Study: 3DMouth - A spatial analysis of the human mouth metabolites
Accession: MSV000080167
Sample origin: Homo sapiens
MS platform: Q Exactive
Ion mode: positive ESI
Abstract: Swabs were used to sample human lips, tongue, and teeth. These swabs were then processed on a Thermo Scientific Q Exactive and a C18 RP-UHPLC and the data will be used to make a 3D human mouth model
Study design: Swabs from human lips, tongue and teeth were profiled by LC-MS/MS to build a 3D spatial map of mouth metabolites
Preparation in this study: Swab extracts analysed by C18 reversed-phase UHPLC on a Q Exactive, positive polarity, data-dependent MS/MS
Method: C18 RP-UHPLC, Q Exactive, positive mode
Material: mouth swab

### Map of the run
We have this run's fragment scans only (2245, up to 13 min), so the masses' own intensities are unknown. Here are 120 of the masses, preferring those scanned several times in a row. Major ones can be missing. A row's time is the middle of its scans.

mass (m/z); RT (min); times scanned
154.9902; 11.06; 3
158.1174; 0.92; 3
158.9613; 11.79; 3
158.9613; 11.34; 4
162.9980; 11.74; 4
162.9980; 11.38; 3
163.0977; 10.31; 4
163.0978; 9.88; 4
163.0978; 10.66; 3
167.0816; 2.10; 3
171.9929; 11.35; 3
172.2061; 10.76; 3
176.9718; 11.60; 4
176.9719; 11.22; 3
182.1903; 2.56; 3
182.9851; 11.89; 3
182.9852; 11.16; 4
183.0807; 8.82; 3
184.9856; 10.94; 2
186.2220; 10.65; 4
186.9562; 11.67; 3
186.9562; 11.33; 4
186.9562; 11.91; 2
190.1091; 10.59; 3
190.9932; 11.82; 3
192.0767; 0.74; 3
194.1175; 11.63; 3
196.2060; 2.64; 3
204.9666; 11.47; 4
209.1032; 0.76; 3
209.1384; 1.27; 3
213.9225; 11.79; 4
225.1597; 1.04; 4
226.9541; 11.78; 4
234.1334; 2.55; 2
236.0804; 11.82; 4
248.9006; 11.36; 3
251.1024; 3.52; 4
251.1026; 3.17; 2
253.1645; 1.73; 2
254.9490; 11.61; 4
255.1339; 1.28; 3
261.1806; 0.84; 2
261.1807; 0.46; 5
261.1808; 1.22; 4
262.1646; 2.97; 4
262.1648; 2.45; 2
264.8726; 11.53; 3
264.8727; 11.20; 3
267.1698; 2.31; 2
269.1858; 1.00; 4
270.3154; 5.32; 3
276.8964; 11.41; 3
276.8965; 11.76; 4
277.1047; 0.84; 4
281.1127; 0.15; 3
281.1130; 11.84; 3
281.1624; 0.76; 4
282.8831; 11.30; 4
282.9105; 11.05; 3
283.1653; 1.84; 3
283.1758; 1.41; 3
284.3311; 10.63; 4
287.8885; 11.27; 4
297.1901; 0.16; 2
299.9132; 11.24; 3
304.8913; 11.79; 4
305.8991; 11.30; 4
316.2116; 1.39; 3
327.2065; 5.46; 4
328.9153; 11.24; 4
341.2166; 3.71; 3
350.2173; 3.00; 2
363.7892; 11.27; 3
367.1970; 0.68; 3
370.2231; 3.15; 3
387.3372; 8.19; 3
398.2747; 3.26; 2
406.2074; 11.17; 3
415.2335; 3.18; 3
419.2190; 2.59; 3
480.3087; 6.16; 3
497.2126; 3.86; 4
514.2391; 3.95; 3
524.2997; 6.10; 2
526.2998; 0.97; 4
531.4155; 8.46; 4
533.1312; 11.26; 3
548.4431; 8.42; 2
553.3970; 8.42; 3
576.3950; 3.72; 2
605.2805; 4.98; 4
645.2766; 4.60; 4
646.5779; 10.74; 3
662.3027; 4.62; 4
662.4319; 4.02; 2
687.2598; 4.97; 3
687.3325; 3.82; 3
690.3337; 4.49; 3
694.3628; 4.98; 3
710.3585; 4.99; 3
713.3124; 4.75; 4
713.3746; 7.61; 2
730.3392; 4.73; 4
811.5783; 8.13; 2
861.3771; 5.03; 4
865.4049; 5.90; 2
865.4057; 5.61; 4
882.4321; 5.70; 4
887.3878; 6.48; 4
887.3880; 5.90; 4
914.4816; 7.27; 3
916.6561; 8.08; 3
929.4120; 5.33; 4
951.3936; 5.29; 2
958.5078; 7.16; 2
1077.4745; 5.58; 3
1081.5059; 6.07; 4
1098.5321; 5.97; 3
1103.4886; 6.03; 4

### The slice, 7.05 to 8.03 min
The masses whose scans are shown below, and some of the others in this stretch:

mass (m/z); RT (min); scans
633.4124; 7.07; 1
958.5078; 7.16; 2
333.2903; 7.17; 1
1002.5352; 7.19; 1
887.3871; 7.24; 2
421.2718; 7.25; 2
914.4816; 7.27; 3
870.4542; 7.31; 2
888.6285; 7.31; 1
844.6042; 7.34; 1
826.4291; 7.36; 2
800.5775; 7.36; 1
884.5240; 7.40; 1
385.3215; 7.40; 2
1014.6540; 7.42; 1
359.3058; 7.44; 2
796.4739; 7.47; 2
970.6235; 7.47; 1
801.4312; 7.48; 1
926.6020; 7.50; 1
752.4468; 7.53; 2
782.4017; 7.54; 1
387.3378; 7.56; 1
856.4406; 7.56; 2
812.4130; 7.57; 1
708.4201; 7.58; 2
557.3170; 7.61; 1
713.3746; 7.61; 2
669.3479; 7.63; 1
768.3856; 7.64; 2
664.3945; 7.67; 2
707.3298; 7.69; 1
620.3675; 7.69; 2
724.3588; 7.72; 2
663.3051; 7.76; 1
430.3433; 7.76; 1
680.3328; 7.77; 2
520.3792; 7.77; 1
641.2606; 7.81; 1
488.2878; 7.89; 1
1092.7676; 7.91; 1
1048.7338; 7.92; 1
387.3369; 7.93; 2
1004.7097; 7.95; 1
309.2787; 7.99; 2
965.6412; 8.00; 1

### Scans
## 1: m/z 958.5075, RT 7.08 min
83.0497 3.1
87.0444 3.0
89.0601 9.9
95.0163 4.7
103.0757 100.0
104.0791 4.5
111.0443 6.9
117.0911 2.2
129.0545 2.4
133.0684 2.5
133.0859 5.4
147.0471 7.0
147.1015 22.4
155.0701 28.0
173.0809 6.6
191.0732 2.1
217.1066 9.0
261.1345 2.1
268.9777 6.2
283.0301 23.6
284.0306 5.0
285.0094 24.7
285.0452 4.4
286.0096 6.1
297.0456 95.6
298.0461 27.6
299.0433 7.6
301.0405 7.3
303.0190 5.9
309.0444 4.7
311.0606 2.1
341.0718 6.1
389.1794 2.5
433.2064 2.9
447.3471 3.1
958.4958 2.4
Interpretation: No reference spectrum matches. No confident formula. By mass alone: 111.0443 C6H7O2+, 103.0757 C5H11O2+, 89.0601 C4H9O2+.

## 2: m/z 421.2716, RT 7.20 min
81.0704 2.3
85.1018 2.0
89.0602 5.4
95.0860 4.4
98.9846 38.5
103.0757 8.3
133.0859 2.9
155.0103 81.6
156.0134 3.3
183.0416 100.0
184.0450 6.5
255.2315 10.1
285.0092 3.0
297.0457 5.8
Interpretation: Best ion formula, uncertain: C21H42O6P+.
Annotated peaks: m/z 95.0860 C7H11+ | m/z 98.9846 H4O4P+ | m/z 103.0757 C5H11O2+ | m/z 155.0103 C3H8O5P+ | m/z 183.0416 C5H12O5P+ | m/z 255.2315 C16H31O2+

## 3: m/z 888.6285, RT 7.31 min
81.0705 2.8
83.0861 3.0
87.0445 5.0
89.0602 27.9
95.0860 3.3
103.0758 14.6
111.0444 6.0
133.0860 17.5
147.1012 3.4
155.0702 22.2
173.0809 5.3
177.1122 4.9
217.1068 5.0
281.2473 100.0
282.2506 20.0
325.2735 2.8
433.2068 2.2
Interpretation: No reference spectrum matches. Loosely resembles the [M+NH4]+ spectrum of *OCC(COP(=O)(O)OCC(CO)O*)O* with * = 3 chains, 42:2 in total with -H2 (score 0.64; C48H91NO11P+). No confident formula. By mass alone: 111.0444 C6H7O2+, 103.0758 C5H11O2+, 89.0602 C4H9O2+.

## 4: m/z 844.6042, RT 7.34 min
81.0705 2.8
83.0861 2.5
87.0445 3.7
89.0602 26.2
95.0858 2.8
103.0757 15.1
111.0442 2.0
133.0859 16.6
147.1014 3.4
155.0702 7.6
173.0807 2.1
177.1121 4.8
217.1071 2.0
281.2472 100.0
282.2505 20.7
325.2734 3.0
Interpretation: Best ion formula, uncertain: C42H86NO15+.
Annotated peaks: m/z 89.0602 C4H9O2+ | m/z 103.0757 C5H11O2+ | m/z 133.0859 C6H13O3+ | m/z 177.1121 C8H17O4+ | m/z 281.2472 C18H33O2+
Possible structures for C42H82O15 [M+NH4]+ (probability): 0.13 CCCCCCC=CCCCCCCCC(=O)OCCOCCOCCOCCOCCOCCOCCOCCOCCOCCOCCOCCOCCO (in silico) | 0.87 not listed

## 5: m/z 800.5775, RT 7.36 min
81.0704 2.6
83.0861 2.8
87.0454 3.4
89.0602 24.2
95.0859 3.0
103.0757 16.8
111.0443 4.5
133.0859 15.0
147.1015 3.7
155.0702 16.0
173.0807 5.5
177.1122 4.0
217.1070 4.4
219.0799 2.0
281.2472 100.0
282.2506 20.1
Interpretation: Likely formula C40H78O14 ([M+NH4]+, ion C40H82NO14+). Class: Fatty Acyls.
Annotated peaks: m/z 89.0602 C4H9O2+ | m/z 103.0757 C5H11O2+ | m/z 111.0443 C6H7O2+ | m/z 133.0859 C6H13O3+ | m/z 217.1070 C10H17O5+ | m/z 281.2472 C18H33O2+
Possible structures for C40H78O14 [M+NH4]+ (probability): 0.13 CCCCCCC=CCCCCCCCC(=O)OCCOCCOCCOCCOCCOCCOCCOCCOCCOCCOCCOCCO (in silico) | 0.04 CCCCCCC(O)CC=CCCCCCCCC(=O)OCCOCCOCCOCCOCCOCCOCCOCCOCCOCCOCCO (in silico) | 0.83 not listed

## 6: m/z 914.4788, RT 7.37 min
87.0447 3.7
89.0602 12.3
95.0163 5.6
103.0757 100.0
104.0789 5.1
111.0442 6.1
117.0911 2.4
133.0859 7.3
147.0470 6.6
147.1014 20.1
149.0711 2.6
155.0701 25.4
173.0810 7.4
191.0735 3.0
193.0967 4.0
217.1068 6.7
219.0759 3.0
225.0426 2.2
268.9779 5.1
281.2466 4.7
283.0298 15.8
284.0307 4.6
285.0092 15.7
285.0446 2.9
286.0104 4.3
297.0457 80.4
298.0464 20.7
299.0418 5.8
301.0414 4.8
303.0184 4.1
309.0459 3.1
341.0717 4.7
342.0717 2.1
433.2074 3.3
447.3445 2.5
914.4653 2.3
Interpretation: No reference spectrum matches. No confident formula. By mass alone: 103.0757 C5H11O2+, 89.0602 C4H9O2+.

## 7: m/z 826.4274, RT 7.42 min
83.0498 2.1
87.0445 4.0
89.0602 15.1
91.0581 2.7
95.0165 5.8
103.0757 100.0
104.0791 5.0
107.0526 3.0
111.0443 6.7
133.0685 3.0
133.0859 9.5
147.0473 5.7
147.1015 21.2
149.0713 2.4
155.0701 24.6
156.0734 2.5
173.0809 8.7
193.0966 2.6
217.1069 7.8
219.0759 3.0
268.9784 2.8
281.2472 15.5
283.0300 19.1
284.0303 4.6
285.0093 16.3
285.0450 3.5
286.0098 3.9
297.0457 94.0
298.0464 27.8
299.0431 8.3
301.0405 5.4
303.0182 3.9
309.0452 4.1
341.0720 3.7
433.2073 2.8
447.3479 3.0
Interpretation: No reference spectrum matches. No confident formula. By mass alone: 111.0443 C6H7O2+, 103.0757 C5H11O2+, 89.0602 C4H9O2+.

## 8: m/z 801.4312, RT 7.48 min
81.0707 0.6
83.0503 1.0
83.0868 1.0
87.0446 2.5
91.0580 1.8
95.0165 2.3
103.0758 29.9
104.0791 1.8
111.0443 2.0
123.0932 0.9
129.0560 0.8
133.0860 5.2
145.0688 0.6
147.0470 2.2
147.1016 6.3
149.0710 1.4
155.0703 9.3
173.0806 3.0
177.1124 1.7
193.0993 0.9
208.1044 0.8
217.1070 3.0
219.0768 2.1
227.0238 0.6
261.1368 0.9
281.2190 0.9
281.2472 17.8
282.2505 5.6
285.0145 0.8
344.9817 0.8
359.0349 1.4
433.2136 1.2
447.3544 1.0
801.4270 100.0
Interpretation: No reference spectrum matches. No confident formula. By mass alone: 111.0443 C6H7O2+, 103.0758 C5H11O2+, 87.0446 C4H7O2+.

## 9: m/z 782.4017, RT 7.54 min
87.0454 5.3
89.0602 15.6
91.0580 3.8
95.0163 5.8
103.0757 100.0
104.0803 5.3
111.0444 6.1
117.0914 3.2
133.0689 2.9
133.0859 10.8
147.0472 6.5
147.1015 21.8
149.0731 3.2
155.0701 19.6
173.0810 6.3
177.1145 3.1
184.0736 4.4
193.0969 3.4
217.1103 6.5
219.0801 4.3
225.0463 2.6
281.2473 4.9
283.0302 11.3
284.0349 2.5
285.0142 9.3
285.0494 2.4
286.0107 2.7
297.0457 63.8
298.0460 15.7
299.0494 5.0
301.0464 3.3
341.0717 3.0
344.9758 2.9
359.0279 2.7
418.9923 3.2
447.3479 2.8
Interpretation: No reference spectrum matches. No confident formula. By mass alone: 111.0444 C6H7O2+, 103.0757 C5H11O2+, 89.0602 C4H9O2+.

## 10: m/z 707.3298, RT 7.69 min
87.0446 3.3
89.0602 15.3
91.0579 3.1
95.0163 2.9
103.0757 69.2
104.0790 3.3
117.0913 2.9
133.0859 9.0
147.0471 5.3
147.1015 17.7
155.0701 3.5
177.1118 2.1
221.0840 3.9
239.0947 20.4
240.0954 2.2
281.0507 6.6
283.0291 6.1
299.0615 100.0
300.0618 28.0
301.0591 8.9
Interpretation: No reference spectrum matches. No confident formula. By mass alone: 103.0757 C5H11O2+, 89.0602 C4H9O2+.

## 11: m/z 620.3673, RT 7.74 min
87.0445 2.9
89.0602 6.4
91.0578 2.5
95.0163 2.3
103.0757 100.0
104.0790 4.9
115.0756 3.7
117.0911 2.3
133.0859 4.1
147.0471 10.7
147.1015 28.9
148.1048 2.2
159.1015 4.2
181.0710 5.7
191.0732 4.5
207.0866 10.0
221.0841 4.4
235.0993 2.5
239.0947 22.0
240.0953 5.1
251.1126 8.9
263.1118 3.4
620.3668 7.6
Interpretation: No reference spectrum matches. Candidate ion formulas, none certain: C29H55N3O9P+ 0.22. By mass alone: 103.0757 C5H11O2+, 89.0602 C4H9O2+.

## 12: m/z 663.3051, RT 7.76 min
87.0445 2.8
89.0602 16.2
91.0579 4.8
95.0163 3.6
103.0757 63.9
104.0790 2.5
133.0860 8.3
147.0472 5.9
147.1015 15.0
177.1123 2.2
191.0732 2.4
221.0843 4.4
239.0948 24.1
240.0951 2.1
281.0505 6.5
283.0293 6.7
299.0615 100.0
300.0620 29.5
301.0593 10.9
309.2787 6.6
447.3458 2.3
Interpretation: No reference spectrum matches. No confident formula. By mass alone: 103.0757 C5H11O2+, 89.0602 C4H9O2+.

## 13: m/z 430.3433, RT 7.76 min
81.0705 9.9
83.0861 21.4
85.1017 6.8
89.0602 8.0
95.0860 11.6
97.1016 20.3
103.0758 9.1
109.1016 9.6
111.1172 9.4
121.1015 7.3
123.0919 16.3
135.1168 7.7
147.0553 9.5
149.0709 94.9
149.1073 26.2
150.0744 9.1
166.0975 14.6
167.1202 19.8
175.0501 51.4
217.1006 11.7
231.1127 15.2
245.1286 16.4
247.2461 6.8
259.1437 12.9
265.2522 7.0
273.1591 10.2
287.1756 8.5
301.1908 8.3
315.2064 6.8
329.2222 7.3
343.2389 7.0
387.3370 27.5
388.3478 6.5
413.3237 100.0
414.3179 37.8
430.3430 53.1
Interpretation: Likely formula C26H43N3O2 ([M+H]+, ion C26H44N3O2+).
Annotated peaks: m/z 81.0705 C6H9+ | m/z 83.0861 C6H11+ | m/z 85.1017 C6H13+ | m/z 95.0860 C7H11+ | m/z 97.1016 C7H13+ | m/z 103.0758 C5H11O2+ | m/z 109.1016 C8H13+ | m/z 111.1172 C8H15+ | m/z 121.1015 C9H13+ | m/z 123.0919 C7H11N2+ | m/z 135.1168 C10H15+ | m/z 147.0553 C8H7N2O+ | m/z 149.0709 C8H9N2O+ | m/z 149.1073 C9H13N2+ | m/z 166.0975 C8H12N3O+ | m/z 175.0501 C9H7N2O2+ | m/z 231.1127 C13H15N2O2+ | m/z 245.1286 C14H17N2O2+ | m/z 259.1437 C15H19N2O2+ | m/z 287.1756 C17H23N2O2+ | m/z 301.1908 C18H25N2O2+ | m/z 315.2064 C19H27N2O2+ | m/z 329.2222 C20H29N2O2+ | m/z 343.2389 C21H31N2O2+ (C5H13N lost) | m/z 387.3370 C25H43N2O+ (HNCO lost) | m/z 430.3430 precursor

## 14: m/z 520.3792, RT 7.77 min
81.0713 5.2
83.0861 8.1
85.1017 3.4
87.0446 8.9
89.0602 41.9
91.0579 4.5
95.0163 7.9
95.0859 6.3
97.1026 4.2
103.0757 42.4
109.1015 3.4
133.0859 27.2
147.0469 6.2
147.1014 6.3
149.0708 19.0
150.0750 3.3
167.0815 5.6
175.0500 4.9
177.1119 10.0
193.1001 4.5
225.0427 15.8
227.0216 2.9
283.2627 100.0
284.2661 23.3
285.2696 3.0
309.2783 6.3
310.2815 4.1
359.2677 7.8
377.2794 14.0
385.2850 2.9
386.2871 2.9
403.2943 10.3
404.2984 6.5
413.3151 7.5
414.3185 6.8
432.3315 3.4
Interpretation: Best ion formula, uncertain: C34H50NO3+. The call may need more than this one scan.
Annotated peaks: m/z 83.0861 C6H11+ | m/z 87.0446 C4H7O2+ | m/z 95.0859 C7H11+ | m/z 103.0757 C5H11O2+ | m/z 147.1014 C7H15O3+ | m/z 225.0427 C13H7NO3+• | m/z 283.2627 C18H35O2+ | m/z 309.2783 C20H37O2+ | m/z 414.3185 C30H40N+
Possible structures for C34H46O3 [M+NH4]+ (probability): 0.16 Cc1cc(O)c(C(C)(C)C)cc1C(c1cc(C(C)(C)C)c(O)cc1C)c1cc(C(C)(C)C)c(O)cc1C | 0.07 Cc1cc(C(C)(C)C)cc(Cc2cc(C(C)(C)C)cc(Cc3cc(C(C)(C)C)cc(C)c3O)c2O)c1O | 0.03 Cc1cc(C(C)(C)C)cc(C(c2cc(C(C)(C)C)cc(C)c2O)c2cc(C(C)(C)C)cc(C)c2O)c1O | 0.03 Cc1cc(C(c2cc(C)cc(C(C)(C)C)c2O)c2cc(C)cc(C(C)(C)C)c2O)c(O)c(C(C)(C)C)c1 | 0.71 not listed

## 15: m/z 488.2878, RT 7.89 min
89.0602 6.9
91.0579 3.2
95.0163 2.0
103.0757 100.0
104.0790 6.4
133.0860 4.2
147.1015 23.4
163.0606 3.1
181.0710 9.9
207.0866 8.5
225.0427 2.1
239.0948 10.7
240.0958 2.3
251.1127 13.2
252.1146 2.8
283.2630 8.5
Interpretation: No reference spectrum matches. No confident formula. By mass alone: 103.0757 C5H11O2+, 89.0602 C4H9O2+.

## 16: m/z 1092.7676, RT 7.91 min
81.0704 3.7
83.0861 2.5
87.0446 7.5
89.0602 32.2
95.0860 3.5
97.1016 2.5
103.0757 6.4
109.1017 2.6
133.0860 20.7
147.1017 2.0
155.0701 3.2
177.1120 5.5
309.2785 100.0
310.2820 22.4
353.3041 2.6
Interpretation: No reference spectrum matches. No confident formula. By mass alone: 103.0757 C5H11O2+, 89.0602 C4H9O2+, 87.0446 C4H7O2+.

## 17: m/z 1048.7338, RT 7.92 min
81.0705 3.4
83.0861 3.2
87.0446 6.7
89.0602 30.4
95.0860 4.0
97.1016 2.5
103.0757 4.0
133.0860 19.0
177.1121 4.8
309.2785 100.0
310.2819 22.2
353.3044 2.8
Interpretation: Best ion formula, uncertain: C52H106NO19+.
Annotated peaks: m/z 87.0446 C4H7O2+ | m/z 89.0602 C4H9O2+ | m/z 103.0757 C5H11O2+ | m/z 133.0860 C6H13O3+ | m/z 177.1121 C8H17O4+ | m/z 309.2785 C20H37O2+
Possible structures for C52H102O19 [M+NH4]+ (probability): 0.19 CCCCCCCCC=CCCCCCCCC(=O)OCCOCCOCCOCCOCCOCCOCCOCCOCCOCCOCCOCCOCCOCCOCCOCCOCCO (in silico) | 0.81 not listed

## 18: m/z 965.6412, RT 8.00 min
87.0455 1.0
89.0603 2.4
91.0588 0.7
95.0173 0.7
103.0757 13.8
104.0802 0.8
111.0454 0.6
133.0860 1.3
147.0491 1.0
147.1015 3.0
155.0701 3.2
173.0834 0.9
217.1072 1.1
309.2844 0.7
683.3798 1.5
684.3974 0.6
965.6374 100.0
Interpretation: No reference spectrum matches. No confident formula. By mass alone: 103.0757 C5H11O2+, 89.0603 C4H9O2+.

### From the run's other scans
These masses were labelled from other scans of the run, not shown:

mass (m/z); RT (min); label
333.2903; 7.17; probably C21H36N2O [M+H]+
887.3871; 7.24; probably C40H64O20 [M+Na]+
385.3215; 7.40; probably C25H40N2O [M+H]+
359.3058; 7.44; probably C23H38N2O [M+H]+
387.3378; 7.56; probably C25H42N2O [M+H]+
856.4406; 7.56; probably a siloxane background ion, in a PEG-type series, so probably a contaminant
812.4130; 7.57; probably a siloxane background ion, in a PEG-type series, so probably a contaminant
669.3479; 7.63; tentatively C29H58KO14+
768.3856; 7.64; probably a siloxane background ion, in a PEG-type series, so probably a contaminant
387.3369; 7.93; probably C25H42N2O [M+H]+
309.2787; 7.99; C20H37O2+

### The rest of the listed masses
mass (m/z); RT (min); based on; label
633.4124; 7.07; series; likely an ethoxylated polymer, one of a series with steps of C2H4O
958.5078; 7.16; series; likely an ethoxylated polymer, one of a series with steps of C2H4O
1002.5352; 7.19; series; likely an ethoxylated polymer, one of a series with steps of C2H4O
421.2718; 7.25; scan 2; tentatively C21H42O6P+
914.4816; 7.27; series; likely an ethoxylated polymer, one of a series with steps of C2H4O
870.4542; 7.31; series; likely an ethoxylated polymer, one of a series with steps of C2H4O
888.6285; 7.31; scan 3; unknown
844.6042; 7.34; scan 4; tentatively C42H86NO15+
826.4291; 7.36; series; likely an ethoxylated polymer, one of a series with steps of C2H4O
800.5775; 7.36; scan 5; probably C40H78O14 [M+NH4]+
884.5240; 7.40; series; likely an ethoxylated polymer, one of a series with steps of C2H4O
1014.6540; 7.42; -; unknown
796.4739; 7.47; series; likely an ethoxylated polymer, one of a series with steps of C2H4O
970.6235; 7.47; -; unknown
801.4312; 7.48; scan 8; unknown
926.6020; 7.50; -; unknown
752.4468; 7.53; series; likely an ethoxylated polymer, one of a series with steps of C2H4O
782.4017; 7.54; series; likely an ethoxylated polymer, one of a series with steps of C2H4O
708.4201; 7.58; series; likely an ethoxylated polymer, one of a series with steps of C2H4O
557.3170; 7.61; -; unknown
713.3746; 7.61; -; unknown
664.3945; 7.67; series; likely an ethoxylated polymer, one of a series with steps of C2H4O
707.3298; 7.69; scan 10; unknown
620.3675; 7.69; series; likely an ethoxylated polymer, one of a series with steps of C2H4O
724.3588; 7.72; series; likely an ethoxylated polymer, one of a series with steps of C2H4O
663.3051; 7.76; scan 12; unknown
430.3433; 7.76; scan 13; probably C26H43N3O2 [M+H]+
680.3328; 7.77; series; likely an ethoxylated polymer, one of a series with steps of C2H4O
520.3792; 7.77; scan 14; tentatively C34H50NO3+
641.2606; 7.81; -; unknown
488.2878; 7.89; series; likely an ethoxylated polymer, one of a series with steps of C2H4O
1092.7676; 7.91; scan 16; unknown
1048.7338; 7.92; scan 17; tentatively C52H106NO19+, in a PEG-type series, so probably a contaminant
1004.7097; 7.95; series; likely an ethoxylated polymer, one of a series with steps of C2H4O
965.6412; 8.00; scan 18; unknown